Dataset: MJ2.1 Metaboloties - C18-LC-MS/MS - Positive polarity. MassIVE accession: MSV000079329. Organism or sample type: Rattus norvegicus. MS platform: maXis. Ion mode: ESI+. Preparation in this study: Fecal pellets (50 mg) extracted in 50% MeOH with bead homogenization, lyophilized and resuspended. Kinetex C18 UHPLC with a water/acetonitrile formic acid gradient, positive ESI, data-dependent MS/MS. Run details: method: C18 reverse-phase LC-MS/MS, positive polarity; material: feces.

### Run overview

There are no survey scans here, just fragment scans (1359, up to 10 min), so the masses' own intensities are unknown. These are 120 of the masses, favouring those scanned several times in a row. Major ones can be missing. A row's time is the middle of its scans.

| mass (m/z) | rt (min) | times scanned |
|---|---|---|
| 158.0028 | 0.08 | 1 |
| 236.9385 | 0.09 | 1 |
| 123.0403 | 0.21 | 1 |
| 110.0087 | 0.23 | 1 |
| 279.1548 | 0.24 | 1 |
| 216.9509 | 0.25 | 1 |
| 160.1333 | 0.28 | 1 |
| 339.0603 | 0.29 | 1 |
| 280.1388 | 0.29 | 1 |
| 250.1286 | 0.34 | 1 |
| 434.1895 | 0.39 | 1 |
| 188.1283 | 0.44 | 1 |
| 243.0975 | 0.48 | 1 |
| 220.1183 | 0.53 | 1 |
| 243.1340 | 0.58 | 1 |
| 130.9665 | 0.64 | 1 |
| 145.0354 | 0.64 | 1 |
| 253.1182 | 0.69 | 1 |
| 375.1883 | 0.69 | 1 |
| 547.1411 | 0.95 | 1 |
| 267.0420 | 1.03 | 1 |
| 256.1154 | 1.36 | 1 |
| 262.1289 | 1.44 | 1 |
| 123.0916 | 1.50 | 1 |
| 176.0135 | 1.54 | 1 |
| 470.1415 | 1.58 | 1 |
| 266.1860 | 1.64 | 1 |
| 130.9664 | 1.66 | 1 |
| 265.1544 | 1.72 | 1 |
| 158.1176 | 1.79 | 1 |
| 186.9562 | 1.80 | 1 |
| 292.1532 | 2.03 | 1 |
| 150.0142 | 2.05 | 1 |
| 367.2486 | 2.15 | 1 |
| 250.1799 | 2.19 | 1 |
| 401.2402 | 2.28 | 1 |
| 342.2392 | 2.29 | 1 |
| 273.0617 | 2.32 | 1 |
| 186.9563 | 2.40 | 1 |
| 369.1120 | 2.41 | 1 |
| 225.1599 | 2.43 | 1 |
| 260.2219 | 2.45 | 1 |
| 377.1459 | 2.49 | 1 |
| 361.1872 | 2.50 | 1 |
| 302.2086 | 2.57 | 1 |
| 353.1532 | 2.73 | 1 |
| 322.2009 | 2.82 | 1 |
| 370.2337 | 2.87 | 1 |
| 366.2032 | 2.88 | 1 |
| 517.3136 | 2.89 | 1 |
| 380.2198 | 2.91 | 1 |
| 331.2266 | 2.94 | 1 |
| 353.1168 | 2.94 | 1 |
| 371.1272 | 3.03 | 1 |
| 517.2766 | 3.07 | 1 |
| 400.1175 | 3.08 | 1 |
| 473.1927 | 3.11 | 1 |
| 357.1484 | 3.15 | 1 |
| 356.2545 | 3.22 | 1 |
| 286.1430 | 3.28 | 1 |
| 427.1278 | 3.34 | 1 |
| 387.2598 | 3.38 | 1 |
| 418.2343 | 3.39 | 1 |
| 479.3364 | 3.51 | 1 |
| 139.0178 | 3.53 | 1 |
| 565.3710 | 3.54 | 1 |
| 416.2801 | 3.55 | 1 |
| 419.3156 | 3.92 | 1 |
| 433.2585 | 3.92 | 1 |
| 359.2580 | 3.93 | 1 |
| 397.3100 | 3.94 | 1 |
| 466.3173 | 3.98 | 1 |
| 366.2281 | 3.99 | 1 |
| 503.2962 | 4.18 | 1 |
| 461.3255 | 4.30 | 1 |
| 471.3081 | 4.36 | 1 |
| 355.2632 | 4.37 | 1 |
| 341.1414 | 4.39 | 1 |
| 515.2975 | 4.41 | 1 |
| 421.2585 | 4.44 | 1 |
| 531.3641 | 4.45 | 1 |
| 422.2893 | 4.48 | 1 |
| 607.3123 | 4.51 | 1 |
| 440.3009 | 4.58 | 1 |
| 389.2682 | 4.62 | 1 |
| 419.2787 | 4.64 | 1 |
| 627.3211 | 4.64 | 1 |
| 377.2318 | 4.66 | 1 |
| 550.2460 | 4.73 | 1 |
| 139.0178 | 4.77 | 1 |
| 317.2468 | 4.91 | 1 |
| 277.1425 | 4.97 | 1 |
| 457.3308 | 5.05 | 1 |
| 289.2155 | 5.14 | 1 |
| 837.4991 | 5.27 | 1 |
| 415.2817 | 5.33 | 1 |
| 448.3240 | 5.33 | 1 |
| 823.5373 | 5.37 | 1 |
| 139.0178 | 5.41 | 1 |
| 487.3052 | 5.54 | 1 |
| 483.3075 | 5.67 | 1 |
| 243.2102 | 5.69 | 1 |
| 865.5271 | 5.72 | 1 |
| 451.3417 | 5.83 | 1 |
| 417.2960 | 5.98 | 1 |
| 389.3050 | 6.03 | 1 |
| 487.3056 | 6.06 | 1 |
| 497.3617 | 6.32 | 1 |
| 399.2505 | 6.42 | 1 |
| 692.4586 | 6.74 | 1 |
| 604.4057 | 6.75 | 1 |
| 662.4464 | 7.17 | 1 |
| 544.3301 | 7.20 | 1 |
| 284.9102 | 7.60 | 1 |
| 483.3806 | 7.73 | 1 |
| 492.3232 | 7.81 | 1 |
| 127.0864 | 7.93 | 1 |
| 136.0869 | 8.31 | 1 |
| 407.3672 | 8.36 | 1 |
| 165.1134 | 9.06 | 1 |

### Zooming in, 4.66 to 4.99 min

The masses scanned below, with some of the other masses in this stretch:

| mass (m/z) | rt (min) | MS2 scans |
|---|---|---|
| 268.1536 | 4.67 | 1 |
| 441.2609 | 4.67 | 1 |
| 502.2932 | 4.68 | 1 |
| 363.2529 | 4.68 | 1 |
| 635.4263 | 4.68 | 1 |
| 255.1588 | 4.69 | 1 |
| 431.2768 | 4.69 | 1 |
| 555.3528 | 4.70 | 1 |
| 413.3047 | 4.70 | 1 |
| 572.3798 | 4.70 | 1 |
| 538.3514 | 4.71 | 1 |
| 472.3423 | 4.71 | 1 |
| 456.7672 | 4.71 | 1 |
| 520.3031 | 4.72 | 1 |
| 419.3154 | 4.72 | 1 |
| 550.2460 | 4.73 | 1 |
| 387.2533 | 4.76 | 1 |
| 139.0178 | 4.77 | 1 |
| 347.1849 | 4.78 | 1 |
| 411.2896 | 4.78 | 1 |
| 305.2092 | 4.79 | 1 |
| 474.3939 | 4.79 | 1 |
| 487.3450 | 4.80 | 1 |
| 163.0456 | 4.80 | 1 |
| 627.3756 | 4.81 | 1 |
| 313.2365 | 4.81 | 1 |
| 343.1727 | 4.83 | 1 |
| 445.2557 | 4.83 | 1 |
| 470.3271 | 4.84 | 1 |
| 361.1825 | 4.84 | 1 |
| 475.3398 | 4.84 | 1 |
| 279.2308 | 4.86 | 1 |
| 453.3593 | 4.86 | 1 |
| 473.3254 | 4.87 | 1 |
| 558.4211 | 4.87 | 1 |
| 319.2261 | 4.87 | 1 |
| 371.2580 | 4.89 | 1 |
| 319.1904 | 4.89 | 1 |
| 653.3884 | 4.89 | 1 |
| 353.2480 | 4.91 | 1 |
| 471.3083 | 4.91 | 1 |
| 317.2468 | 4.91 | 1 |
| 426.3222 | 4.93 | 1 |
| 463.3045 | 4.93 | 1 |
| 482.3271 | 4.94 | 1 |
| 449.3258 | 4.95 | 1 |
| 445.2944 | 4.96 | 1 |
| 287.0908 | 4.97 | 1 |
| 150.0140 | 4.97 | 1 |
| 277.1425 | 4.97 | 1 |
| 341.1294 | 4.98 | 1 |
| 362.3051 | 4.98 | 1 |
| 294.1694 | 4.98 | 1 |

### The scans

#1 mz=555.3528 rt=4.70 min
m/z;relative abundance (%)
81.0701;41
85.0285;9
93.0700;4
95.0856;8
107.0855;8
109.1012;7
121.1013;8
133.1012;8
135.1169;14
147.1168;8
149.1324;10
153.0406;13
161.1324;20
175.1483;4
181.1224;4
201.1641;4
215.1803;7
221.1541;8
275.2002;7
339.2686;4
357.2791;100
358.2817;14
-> Ion C30H51O9+, likely [M+H]+ of C30H50O9; structure open.
Fragment ions: 357.2791 C24H37O2+; 275.2002 C18H27O2+; 221.1541 C14H21O2+; 215.1803 C16H23+; 201.1641 C15H21+; 175.1483 C13H19+; 161.1324 C12H17+; 149.1324 C11H17+; 147.1168 C11H15+; 135.1169 C10H15+; 133.1012 C10H13+; 121.1013 C9H13+; 109.1012 C8H13+; 107.0855 C8H11+; 95.0856 C7H11+; 93.0700 C7H9+; 85.0285 C4H5O2+; 81.0701 C6H9+
Ranked candidates for C30H50O9 [M+H]+: CC(CCC(=O)O)C1CCC2C3CC(OC4OC(CO)C(O)C(O)C4O)C4CC(O)CCC4(C)C3CCC12C 10%; CC(CCC(=O)O)C1CCC2C3CCC4CC(OC5OC(CO)C(O)C(O)C5O)CCC4(C)C3CC(O)C12C 5%; other 85%

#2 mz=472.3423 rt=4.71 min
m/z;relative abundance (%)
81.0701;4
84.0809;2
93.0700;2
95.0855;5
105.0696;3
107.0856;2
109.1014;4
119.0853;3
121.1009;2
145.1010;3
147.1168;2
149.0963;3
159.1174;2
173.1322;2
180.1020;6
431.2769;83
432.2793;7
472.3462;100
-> Low-mass fragments fit 95.0855 C7H11+, 81.0701 C6H9+. No formula scored well. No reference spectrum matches.

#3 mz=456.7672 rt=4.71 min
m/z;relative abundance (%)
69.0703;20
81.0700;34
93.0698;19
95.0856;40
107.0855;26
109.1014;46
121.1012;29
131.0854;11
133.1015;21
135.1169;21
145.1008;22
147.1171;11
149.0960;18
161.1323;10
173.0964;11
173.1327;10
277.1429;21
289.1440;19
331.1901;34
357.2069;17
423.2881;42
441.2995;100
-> Low-mass fragments fit 173.1327 C13H17+, 161.1323 C12H17+, 149.0960 C10H13O+, 147.1171 C11H15+, 145.1008 C11H13+, 135.1169 C10H15+, 133.1015 C10H13+, 131.0854 C10H11+, 121.1012 C9H13+, 109.1014 C8H13+, 107.0855 C8H11+, 95.0856 C7H11+, 93.0698 C7H9+, 81.0700 C6H9+, 69.0703 C5H9+. No formula scored well. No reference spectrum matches.

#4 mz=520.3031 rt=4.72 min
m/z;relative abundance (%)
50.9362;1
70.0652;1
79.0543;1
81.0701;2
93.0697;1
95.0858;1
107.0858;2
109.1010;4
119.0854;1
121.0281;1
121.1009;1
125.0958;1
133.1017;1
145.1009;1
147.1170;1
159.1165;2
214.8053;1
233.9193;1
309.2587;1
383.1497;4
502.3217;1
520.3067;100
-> Tentative composition C27H47KNO6+. This ion alone may not settle the call.
Fragment ions: 520.3067 C27H47KNO6+ precursor; 159.1165 C12H15+; 147.1170 C11H15+; 145.1009 C11H13+; 133.1017 C10H13+; 125.0958 C8H13O+; 121.1009 C9H13+; 121.0281 C7H5O2+; 119.0854 C9H11+; 109.1010 C8H13+; 107.0858 C8H11+; 95.0858 C7H11+; 93.0697 C7H9+; 81.0701 C6H9+; 79.0543 C6H7+; 70.0652 C4H8N+

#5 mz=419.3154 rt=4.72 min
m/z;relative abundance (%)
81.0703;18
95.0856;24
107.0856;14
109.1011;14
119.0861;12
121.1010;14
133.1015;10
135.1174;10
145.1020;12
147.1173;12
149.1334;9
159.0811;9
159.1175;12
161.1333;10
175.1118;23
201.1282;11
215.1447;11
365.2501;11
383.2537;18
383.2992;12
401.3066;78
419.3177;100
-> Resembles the [M+H-H2O]+ spectrum of Deoxycholic acid (CC(CCC(=O)O)C1CCC2C3CCC4CC(O)CCC4(C)C3CC(O)C12C, m/z 375.2894); the precursor differs by +C2H4O. Ion formula C26H43O4+. Treat the relationship as a lead only.
Fragment ions: 419.3177 C26H43O4+ precursor; 401.3066 C26H41O3+ (loss of H2O); 201.1282 C14H17O+; 175.1118 C12H15O+; 161.1333 C12H17+; 159.1175 C12H15+; 149.1334 C11H17+; 147.1173 C11H15+; 145.1020 C11H13+; 135.1174 C10H15+; 133.1015 C10H13+; 121.1010 C9H13+; 119.0861 C9H11+; 109.1011 C8H13+; 107.0856 C8H11+; 95.0856 C7H11+; 81.0703 C6H9+

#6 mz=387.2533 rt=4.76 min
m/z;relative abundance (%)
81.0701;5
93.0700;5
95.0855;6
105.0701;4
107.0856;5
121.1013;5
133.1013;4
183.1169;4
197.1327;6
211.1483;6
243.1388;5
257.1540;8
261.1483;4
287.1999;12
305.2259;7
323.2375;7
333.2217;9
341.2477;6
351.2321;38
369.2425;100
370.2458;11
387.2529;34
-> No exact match. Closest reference: Dehydrocholic acid, CC(CCC(=O)O)C1CCC2C3C(=O)CC4CC(=O)CCC4(C)C3CC(=O)C12C ([M+H-H2O]+ 385.2373), shifted by +2.0157 (+H2). Ion formula C24H35O4+. Reads as two more hydrogens (a reduced form). The link is tentative.
Fragment ions: 387.2529 C24H35O4+ precursor; 369.2425 C24H33O3+ (loss of H2O); 351.2321 C24H31O2+ (loss of 2 H2O); 341.2477 C23H33O2+ (loss of CH2O2); 333.2217 C24H29O+ (loss of 3 H2O); 323.2375 C23H31O+ (loss of CH2O2 + H2O); 305.2259 C23H29+; 261.1483 C16H21O3+; 257.1540 C17H21O2+; 243.1388 C16H19O2+; 211.1483 C16H19+; 197.1327 C15H17+; 183.1169 C14H15+; 133.1013 C10H13+; 121.1013 C9H13+; 107.0856 C8H11+; 105.0701 C8H9+; 95.0855 C7H11+; 93.0700 C7H9+

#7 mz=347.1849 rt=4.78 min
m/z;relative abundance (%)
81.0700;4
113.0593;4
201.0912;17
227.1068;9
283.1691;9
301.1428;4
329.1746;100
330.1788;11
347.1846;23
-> Ion formula C20H27O5+; adduct and structure open.
Fragment ions: 347.1846 C20H27O5+ precursor; 329.1746 C20H25O4+ (loss of H2O); 283.1691 C19H23O2+ (loss of CH2O2 + H2O); 227.1068 C15H15O2+; 201.0912 C13H13O2+; 81.0700 C6H9+

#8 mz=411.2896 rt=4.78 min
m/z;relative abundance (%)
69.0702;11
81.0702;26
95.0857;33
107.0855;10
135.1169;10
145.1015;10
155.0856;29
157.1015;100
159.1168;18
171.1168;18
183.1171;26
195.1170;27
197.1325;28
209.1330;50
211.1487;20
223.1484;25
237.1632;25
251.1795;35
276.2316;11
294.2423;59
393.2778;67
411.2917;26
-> Ion formula C27H39O3+; adduct and structure open.
Fragment ions: 411.2917 C27H39O3+ precursor; 393.2778 C27H37O2+ (loss of H2O); 251.1795 C19H23+; 237.1632 C18H21+; 223.1484 C17H19+; 211.1487 C16H19+; 209.1330 C16H17+; 197.1325 C15H17+; 195.1170 C15H15+; 183.1171 C14H15+; 171.1168 C13H15+; 159.1168 C12H15+; 157.1015 C12H13+; 155.0856 C12H11+; 145.1015 C11H13+; 135.1169 C10H15+; 107.0855 C8H11+; 95.0857 C7H11+; 81.0702 C6H9+; 69.0702 C5H9+

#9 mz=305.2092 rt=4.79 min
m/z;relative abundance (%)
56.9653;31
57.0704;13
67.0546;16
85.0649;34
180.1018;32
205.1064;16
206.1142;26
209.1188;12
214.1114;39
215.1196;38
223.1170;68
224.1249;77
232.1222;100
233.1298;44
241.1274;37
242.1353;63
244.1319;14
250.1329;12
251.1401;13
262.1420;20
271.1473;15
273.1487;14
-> Low-mass fragments fit 85.0649 C5H9O+, 67.0546 C5H7+, 57.0704 C4H9+. No formula scored well. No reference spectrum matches.

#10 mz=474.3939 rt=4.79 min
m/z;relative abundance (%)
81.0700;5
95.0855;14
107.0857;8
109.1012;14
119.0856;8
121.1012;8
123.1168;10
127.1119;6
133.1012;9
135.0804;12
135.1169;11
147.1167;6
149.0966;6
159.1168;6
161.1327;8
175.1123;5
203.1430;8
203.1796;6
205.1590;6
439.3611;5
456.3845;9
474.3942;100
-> Ion formula C30H52NO3+; adduct and structure open.
Fragment ions: 474.3942 C30H52NO3+ precursor; 456.3845 C30H50NO2+ (loss of H2O); 205.1590 C14H21O+; 203.1796 C15H23+; 203.1430 C14H19O+; 175.1123 C12H15O+; 161.1327 C12H17+; 159.1168 C12H15+; 149.0966 C10H13O+; 147.1167 C11H15+; 135.1169 C10H15+; 135.0804 C9H11O+; 133.1012 C10H13+; 127.1119 C8H15O+; 123.1168 C9H15+; 121.1012 C9H13+; 119.0856 C9H11+; 109.1012 C8H13+; 107.0857 C8H11+; 95.0855 C7H11+; 81.0700 C6H9+

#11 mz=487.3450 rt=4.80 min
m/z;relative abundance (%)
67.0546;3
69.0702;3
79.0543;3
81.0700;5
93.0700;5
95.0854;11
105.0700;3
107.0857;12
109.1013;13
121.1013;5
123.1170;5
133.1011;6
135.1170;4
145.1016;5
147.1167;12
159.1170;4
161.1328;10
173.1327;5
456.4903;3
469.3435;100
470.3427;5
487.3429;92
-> Tentative composition C30H47O5+.

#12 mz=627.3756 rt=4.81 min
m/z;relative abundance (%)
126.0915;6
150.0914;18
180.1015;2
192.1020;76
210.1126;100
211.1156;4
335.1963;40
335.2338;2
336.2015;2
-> Low-mass fragments fit 150.0914 C9H12NO+, 126.0915 C7H12NO+. Candidate ion formulas, none certain: C34H51N4O7+ 0.09. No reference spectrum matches.

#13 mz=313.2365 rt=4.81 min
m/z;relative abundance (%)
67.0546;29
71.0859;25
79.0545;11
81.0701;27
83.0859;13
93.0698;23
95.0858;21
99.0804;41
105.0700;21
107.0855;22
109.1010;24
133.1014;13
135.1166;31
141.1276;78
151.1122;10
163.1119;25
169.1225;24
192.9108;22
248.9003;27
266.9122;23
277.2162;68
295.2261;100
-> Tentative composition C18H33O4+.
Fragment ions: 295.2261 C18H31O3+ (loss of H2O); 277.2162 C18H29O2+ (loss of 2 H2O); 169.1225 C10H17O2+; 163.1119 C11H15O+; 151.1122 C10H15O+; 141.1276 C9H17O+; 135.1166 C10H15+; 133.1014 C10H13+; 109.1010 C8H13+; 107.0855 C8H11+; 105.0700 C8H9+; 99.0804 C6H11O+; 95.0858 C7H11+; 93.0698 C7H9+; 83.0859 C6H11+; 81.0701 C6H9+; 79.0545 C6H7+; 71.0859 C5H11+; 67.0546 C5H7+
Ranked candidates for C18H32O4 [M+H]+: CCCCCC(=O)CCCC(=O)CCCCCCCC(=O)O (in silico) 9%; other 91%

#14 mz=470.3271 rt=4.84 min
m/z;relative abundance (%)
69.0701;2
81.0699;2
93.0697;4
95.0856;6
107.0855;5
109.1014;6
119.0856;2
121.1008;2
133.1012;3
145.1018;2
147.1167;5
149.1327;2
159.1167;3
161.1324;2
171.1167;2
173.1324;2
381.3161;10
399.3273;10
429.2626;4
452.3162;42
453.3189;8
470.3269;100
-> Tentative composition C29H44NO4+. This ion alone may not settle the call.
Fragment ions: 470.3269 C29H44NO4+ precursor; 452.3162 C29H42NO3+ (loss of H2O); 399.3273 C27H43O2+ (loss of C2HNO2); 381.3161 C27H41O+ (loss of C2H3NO3); 173.1324 C13H17+; 171.1167 C13H15+; 159.1167 C12H15+; 149.1327 C11H17+; 147.1167 C11H15+; 145.1018 C11H13+; 133.1012 C10H13+; 121.1008 C9H13+; 119.0856 C9H11+; 109.1014 C8H13+; 107.0855 C8H11+; 95.0856 C7H11+; 93.0697 C7H9+; 81.0699 C6H9+; 69.0701 C5H9+

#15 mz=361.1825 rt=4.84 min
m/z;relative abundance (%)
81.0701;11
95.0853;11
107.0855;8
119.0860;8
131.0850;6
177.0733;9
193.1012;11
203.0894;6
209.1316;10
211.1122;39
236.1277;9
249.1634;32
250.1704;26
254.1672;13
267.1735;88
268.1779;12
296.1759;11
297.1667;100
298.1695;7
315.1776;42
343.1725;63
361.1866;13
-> Neutral losses: H2O to 343.1725, CH2O2 to 315.1776, CH2O2 + H2O to 297.1667. Low-mass fragments fit 131.0850 C10H11+, 119.0860 C9H11+, 107.0855 C8H11+, 95.0853 C7H11+, 81.0701 C6H9+. Candidate ion formulas, none certain: C21H29O3S+ 0.32. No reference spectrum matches.

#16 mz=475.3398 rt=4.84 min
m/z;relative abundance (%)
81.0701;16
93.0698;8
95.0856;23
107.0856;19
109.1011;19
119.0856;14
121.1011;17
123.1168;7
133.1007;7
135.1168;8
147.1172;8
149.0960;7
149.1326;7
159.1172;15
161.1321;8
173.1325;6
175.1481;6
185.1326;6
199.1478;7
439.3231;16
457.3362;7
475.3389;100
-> Tentatively 5beta-Bufol, CC(CCCC(C)(O)CO)C1CCC2C3C(O)CC4CC(O)CCC4(C)C3CC(O)C12C or a related isomer (C27H48O5, [M+Na]+). This ion alone may not settle the call.
Fragment ions: 475.3389 C27H48NaO5+ precursor; 199.1478 C15H19+; 185.1326 C14H17+; 175.1481 C13H19+; 173.1325 C13H17+; 161.1321 C12H17+; 159.1172 C12H15+; 149.1326 C11H17+; 149.0960 C10H13O+; 147.1172 C11H15+; 135.1168 C10H15+; 133.1007 C10H13+; 123.1168 C9H15+; 121.1011 C9H13+; 119.0856 C9H11+; 109.1011 C8H13+; 107.0856 C8H11+; 95.0856 C7H11+; 93.0698 C7H9+; 81.0701 C6H9+

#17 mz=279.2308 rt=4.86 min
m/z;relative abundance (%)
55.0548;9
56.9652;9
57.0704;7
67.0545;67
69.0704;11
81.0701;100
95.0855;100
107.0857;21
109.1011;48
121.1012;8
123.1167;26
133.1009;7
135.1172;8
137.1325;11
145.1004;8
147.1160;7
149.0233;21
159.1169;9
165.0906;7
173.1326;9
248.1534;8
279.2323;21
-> Ion formula C18H31O2+; adduct and structure open.
Fragment ions: 279.2323 C18H31O2+ precursor; 165.0906 C10H13O2+; 147.1160 C11H15+; 145.1004 C11H13+; 137.1325 C10H17+; 135.1172 C10H15+; 133.1009 C10H13+; 123.1167 C9H15+; 121.1012 C9H13+; 109.1011 C8H13+; 107.0857 C8H11+; 95.0855 C7H11+; 81.0701 C6H9+; 69.0704 C5H9+; 67.0545 C5H7+; 57.0704 C4H9+; 55.0548 C4H7+

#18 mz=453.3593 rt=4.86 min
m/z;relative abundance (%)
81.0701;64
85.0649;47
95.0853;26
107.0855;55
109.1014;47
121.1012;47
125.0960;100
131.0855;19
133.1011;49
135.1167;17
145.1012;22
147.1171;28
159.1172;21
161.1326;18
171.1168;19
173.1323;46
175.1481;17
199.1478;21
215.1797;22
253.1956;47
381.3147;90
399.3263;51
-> Comes out with scan 16, and the two masses fit one molecule, C27H48O5, as [M+Na]+ there and [M+H]+ here. Tentatively 5beta-Bufol, CC(CCCC(C)(O)CO)C1CCC2C3C(O)CC4CC(O)CCC4(C)C3CC(O)C12C or a related isomer (C27H48O5, [M+H]+).
Fragment ions: 399.3263 C27H43O2+ (loss of 3 H2O); 381.3147 C27H41O+; 215.1797 C16H23+; 199.1478 C15H19+; 175.1481 C13H19+; 173.1323 C13H17+; 171.1168 C13H15+; 161.1326 C12H17+; 159.1172 C12H15+; 147.1171 C11H15+; 145.1012 C11H13+; 135.1167 C10H15+; 133.1011 C10H13+; 131.0855 C10H11+; 125.0960 C8H13O+; 121.1012 C9H13+; 109.1014 C8H13+; 107.0855 C8H11+; 95.0853 C7H11+; 85.0649 C5H9O+; 81.0701 C6H9+

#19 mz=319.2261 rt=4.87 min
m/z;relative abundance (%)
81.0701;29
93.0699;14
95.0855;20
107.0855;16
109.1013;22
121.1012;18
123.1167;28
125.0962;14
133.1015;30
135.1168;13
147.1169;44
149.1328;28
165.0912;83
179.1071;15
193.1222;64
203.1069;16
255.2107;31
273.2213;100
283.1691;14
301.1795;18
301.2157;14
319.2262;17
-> Ion formula C20H31O3+; adduct and structure open.
Fragment ions: 319.2262 C20H31O3+ precursor; 301.2157 C20H29O2+ (loss of H2O); 273.2213 C19H29O+ (loss of CH2O2); 255.2107 C19H27+ (loss of CH2O2 + H2O); 203.1069 C13H15O2+; 193.1222 C12H17O2+; 179.1071 C11H15O2+; 165.0912 C10H13O2+; 149.1328 C11H17+; 147.1169 C11H15+; 135.1168 C10H15+; 133.1015 C10H13+; 125.0962 C8H13O+; 123.1167 C9H15+; 121.1012 C9H13+; 109.1013 C8H13+; 107.0855 C8H11+; 95.0855 C7H11+; 93.0699 C7H9+; 81.0701 C6H9+

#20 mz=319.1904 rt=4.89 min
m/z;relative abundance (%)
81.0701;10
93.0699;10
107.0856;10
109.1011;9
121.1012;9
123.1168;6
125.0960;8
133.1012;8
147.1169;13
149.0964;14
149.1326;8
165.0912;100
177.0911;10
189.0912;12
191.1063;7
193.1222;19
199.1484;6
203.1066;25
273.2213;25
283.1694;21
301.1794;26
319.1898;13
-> Ion formula C19H27O4+; adduct and structure open.
Fragment ions: 319.1898 C19H27O4+ precursor; 301.1794 C19H25O3+ (loss of H2O); 283.1694 C19H23O2+ (loss of 2 H2O); 203.1066 C13H15O2+; 199.1484 C15H19+; 193.1222 C12H17O2+; 191.1063 C12H15O2+; 189.0912 C12H13O2+; 177.0911 C11H13O2+; 165.0912 C10H13O2+; 149.1326 C11H17+; 149.0964 C10H13O+; 147.1169 C11H15+; 133.1012 C10H13+; 125.0960 C8H13O+; 123.1168 C9H15+; 121.1012 C9H13+; 109.1011 C8H13+; 107.0856 C8H11+; 93.0699 C7H9+; 81.0701 C6H9+

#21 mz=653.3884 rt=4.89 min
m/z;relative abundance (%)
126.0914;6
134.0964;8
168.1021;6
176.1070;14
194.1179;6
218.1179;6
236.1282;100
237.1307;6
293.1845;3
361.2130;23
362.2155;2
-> Low-mass fragments fit 134.0964 C9H12N+, 126.0914 C7H12NO+. No formula scored well. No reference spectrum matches.

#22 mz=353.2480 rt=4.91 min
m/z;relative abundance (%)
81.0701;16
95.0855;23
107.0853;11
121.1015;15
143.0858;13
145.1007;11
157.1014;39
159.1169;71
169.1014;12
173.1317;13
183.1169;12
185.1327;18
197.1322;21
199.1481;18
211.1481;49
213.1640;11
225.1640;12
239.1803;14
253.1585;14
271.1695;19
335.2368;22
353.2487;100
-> Ion formula C24H33O2+; adduct and structure open.
Fragment ions: 353.2487 C24H33O2+ precursor; 335.2368 C24H31O+ (loss of H2O); 271.1695 C18H23O2+ (loss of C6H10); 253.1585 C18H21O+; 239.1803 C18H23+; 225.1640 C17H21+; 213.1640 C16H21+; 211.1481 C16H19+; 199.1481 C15H19+; 197.1322 C15H17+; 185.1327 C14H17+; 183.1169 C14H15+; 173.1317 C13H17+; 169.1014 C13H13+; 159.1169 C12H15+; 157.1014 C12H13+; 145.1007 C11H13+; 143.0858 C11H11+; 121.1015 C9H13+; 107.0853 C8H11+; 95.0855 C7H11+; 81.0701 C6H9+

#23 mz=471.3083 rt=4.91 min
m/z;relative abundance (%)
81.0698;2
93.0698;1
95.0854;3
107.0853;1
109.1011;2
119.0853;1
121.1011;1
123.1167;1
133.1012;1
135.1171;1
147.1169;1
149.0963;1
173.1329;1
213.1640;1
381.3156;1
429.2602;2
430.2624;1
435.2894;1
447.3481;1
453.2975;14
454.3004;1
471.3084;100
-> Ion formula C27H44NaO5+; adduct and structure open. This ion alone may not settle the call.
Fragment ions: 471.3084 C27H44NaO5+ precursor; 453.2975 C27H42NaO4+ (loss of H2O); 429.2602 C24H38NaO5+ (loss of C3H6); 213.1640 C16H21+; 173.1329 C13H17+; 149.0963 C10H13O+; 147.1169 C11H15+; 135.1171 C10H15+; 133.1012 C10H13+; 123.1167 C9H15+; 121.1011 C9H13+; 119.0853 C9H11+; 109.1011 C8H13+; 107.0853 C8H11+; 95.0854 C7H11+; 93.0698 C7H9+; 81.0698 C6H9+

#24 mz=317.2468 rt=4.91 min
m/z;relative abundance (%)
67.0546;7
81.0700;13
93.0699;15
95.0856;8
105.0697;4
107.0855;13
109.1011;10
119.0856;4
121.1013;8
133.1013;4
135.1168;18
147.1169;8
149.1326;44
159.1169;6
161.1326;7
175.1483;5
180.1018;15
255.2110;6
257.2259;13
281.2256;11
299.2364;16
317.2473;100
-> Ion formula C21H33O2+; adduct and structure open. Likely class: Steroids and steroid derivatives.
Fragment ions: 317.2473 C21H33O2+ precursor; 299.2364 C21H31O+ (loss of H2O); 281.2256 C21H29+ (loss of 2 H2O); 257.2259 C19H29+ (loss of C2H4O2); 255.2110 C19H27+ (loss of C2H6O2); 175.1483 C13H19+; 161.1326 C12H17+; 159.1169 C12H15+; 149.1326 C11H17+; 147.1169 C11H15+; 135.1168 C10H15+; 133.1013 C10H13+; 121.1013 C9H13+; 119.0856 C9H11+; 109.1011 C8H13+; 107.0855 C8H11+; 105.0697 C8H9+; 95.0856 C7H11+; 93.0699 C7H9+; 81.0700 C6H9+; 67.0546 C5H7+
Ranked candidates for C21H32O2 [M+H]+: CC(=O)C1=CCC2C3CCC4CC(O)CCC4(C)C3CCC12C 23%; CC(=O)C1CC(=O)C2C3CCC4CCCCC4(C)C3CCC12C 3%; other 74%

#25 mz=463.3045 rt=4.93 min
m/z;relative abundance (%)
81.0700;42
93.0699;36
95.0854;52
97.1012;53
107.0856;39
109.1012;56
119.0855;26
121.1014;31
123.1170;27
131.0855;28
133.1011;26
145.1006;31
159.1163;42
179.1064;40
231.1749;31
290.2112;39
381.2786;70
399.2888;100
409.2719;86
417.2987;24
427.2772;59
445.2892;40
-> Ion formula C27H43O6+; adduct and structure open.
Fragment ions: 417.2987 C26H41O4+ (loss of CH2O2); 399.2888 C26H39O3+ (loss of CH2O2 + H2O); 381.2786 C26H37O2+; 231.1749 C16H23O+; 179.1064 C11H15O2+; 159.1163 C12H15+; 145.1006 C11H13+; 133.1011 C10H13+; 131.0855 C10H11+; 123.1170 C9H15+; 121.1014 C9H13+; 119.0855 C9H11+; 109.1012 C8H13+; 107.0856 C8H11+; 97.1012 C7H13+; 95.0854 C7H11+; 93.0699 C7H9+; 81.0700 C6H9+

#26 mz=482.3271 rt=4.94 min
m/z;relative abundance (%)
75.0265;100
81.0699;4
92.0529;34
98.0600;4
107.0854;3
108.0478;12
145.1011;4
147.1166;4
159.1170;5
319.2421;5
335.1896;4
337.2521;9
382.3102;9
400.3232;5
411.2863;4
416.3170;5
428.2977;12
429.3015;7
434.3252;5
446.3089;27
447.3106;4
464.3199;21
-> Ion C27H48NO4S+, likely [M+H]+ of C27H47NO4S; structure open.
Fragment ions: 464.3199 C27H46NO3S+ (loss of H2O); 446.3089 C27H44NO2S+ (loss of 2 H2O); 434.3252 C26H44NO4+ (loss of CH4S); 428.2977 C27H42NOS+ (loss of 3 H2O); 416.3170 C26H42NO3+; 400.3232 C23H46NO2S+ (loss of C4H2O2); 382.3102 C26H40NO+; 337.2521 C24H33O+; 319.2421 C24H31+; 159.1170 C12H15+; 108.0478 C3H10NOS+; 92.0529 C3H10NS+; 75.0265 C3H7S+
Ranked candidates for C27H47NO4S [M+H]+: CSCCNC(=O)CCC(C)C1CCC2C3C(O)CC4CC(O)CCC4(C)C3CC(O)C12C 45%; CSCCNC(=O)CCC(C)C1CCC2C3C(O)C(O)C4CC(O)CCC4(C)C3CCC12C 14%; CSCCNC(=O)CCC(C)C1C(O)CC2C3C(O)CC4CC(O)CCC4(C)C3CCC21C (in silico) 3%; other 38%

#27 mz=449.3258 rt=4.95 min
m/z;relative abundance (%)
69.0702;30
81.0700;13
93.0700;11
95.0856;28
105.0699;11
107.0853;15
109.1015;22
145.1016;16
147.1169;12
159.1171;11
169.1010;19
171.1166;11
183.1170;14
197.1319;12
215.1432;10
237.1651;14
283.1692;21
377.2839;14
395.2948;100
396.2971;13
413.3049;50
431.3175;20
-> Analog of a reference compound (CC(CCC(=O)O)C1CCC2C3C(=O)C(O)C4CC(O)CCC4(C)C3CCC12C); mass difference +42.0470, +C3H6. Likely C27H44O5, observed as [M+H]+. Treat the relationship as a lead only.
Fragment ions: 431.3175 C27H43O4+ (loss of H2O); 413.3049 C27H41O3+ (loss of 2 H2O); 395.2948 C27H39O2+ (loss of 3 H2O); 377.2839 C27H37O+; 215.1432 C15H19O+; 197.1319 C15H17+; 183.1170 C14H15+; 171.1166 C13H15+; 169.1010 C13H13+; 159.1171 C12H15+; 147.1169 C11H15+; 145.1016 C11H13+; 109.1015 C8H13+; 107.0853 C8H11+; 105.0699 C8H9+; 95.0856 C7H11+; 93.0700 C7H9+; 81.0700 C6H9+

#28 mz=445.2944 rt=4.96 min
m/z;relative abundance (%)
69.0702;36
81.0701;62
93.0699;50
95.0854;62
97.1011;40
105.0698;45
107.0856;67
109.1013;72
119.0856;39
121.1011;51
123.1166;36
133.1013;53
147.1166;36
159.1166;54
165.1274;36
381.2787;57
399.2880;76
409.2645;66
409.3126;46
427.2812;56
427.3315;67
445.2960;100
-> Ion formula C27H41O5+; adduct and structure open.
Fragment ions: 445.2960 C27H41O5+ precursor; 399.2880 C26H39O3+ (loss of CH2O2); 381.2787 C26H37O2+ (loss of CH2O2 + H2O); 165.1274 C11H17O+; 159.1166 C12H15+; 147.1166 C11H15+; 133.1013 C10H13+; 123.1166 C9H15+; 121.1011 C9H13+; 119.0856 C9H11+; 109.1013 C8H13+; 107.0856 C8H11+; 105.0698 C8H9+; 97.1011 C7H13+; 95.0854 C7H11+; 93.0699 C7H9+; 81.0701 C6H9+; 69.0702 C5H9+

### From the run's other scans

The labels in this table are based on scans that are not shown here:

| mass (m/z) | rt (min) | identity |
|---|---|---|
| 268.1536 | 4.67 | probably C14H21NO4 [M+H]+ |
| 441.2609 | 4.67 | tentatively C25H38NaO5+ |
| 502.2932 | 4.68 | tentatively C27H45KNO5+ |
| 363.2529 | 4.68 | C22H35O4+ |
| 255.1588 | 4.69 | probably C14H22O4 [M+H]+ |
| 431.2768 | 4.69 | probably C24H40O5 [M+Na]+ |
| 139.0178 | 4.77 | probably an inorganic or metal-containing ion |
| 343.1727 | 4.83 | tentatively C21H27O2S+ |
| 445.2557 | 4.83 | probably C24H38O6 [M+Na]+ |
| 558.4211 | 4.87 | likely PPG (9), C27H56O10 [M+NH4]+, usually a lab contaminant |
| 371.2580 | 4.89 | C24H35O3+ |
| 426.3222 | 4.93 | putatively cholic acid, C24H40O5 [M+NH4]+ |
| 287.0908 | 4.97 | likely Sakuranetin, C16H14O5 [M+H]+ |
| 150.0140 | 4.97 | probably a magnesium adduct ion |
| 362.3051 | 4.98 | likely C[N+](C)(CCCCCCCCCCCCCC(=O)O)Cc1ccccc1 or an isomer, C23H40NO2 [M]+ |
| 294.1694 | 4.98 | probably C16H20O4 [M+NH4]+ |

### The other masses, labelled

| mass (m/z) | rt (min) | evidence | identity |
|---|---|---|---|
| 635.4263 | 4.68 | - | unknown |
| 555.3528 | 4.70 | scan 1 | probably C30H50O9 [M+H]+ |
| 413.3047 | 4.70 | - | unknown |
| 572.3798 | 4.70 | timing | probably [M+NH4]+ of the molecule that gives 555.3528 (C30H50O9) |
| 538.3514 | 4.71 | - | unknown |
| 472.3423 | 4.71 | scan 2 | unknown |
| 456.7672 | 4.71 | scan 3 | unknown |
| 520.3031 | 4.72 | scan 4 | tentatively C27H47KNO6+ |
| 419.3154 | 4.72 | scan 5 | C26H43O4+ |
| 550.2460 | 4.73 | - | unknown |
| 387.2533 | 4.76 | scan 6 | C24H35O4+ |
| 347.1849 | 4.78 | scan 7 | C20H27O5+ |
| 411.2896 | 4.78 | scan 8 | C27H39O3+ |
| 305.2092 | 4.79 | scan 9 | unknown |
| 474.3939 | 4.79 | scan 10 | C30H52NO3+ |
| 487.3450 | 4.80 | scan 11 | tentatively C30H47O5+ |
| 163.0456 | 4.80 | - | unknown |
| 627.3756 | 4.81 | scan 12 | unknown |
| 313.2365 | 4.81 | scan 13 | tentatively C18H33O4+ |
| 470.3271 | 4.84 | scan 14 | tentatively C29H44NO4+ |
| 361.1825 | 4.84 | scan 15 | unknown |
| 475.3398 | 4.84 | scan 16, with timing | probably [M+Na]+ of the molecule that gives 453.3593 (tentatively 5beta-Bufol or an isomer) |
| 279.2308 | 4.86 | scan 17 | C18H31O2+ |
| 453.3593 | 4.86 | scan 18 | tentatively 5beta-Bufol or an isomer, C27H48O5 [M+H]+ |
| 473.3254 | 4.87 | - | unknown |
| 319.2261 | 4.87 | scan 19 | C20H31O3+ |
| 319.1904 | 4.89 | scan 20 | C19H27O4+ |
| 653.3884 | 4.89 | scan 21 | unknown |
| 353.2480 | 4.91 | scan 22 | C24H33O2+ |
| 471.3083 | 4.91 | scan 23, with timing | probably [M+Na]+ of the molecule that gives 449.3258 (C27H44O5) |
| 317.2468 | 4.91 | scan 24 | C21H33O2+ |
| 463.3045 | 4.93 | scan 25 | C27H43O6+ |
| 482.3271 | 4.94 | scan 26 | probably C27H47NO4S [M+H]+ |
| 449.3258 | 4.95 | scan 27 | probably C27H44O5 [M+H]+ |
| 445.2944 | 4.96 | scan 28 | C27H41O5+ |
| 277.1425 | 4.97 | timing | probably [M+H]+ of the molecule that gives 294.1694 (C16H20O4) |
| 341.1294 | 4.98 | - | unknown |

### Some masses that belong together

- At 4.70 min, 2 masses probably come from one molecule, C30H50O9: 555.3528 [M+H]+ and 572.3798 [M+NH4]+.
- At 4.86 min, 2 masses probably come from one molecule, tentatively 5beta-Bufol or an isomer (C27H48O5): 453.3593 [M+H]+ and 475.3398 [M+Na]+.
- At 4.95 min, 2 masses probably come from one molecule, C27H44O5: 449.3258 [M+H]+ and 471.3083 [M+Na]+.
- At 4.98 min, 2 masses probably come from one molecule, C16H20O4: 294.1694 [M+NH4]+ and 277.1425 [M+H]+.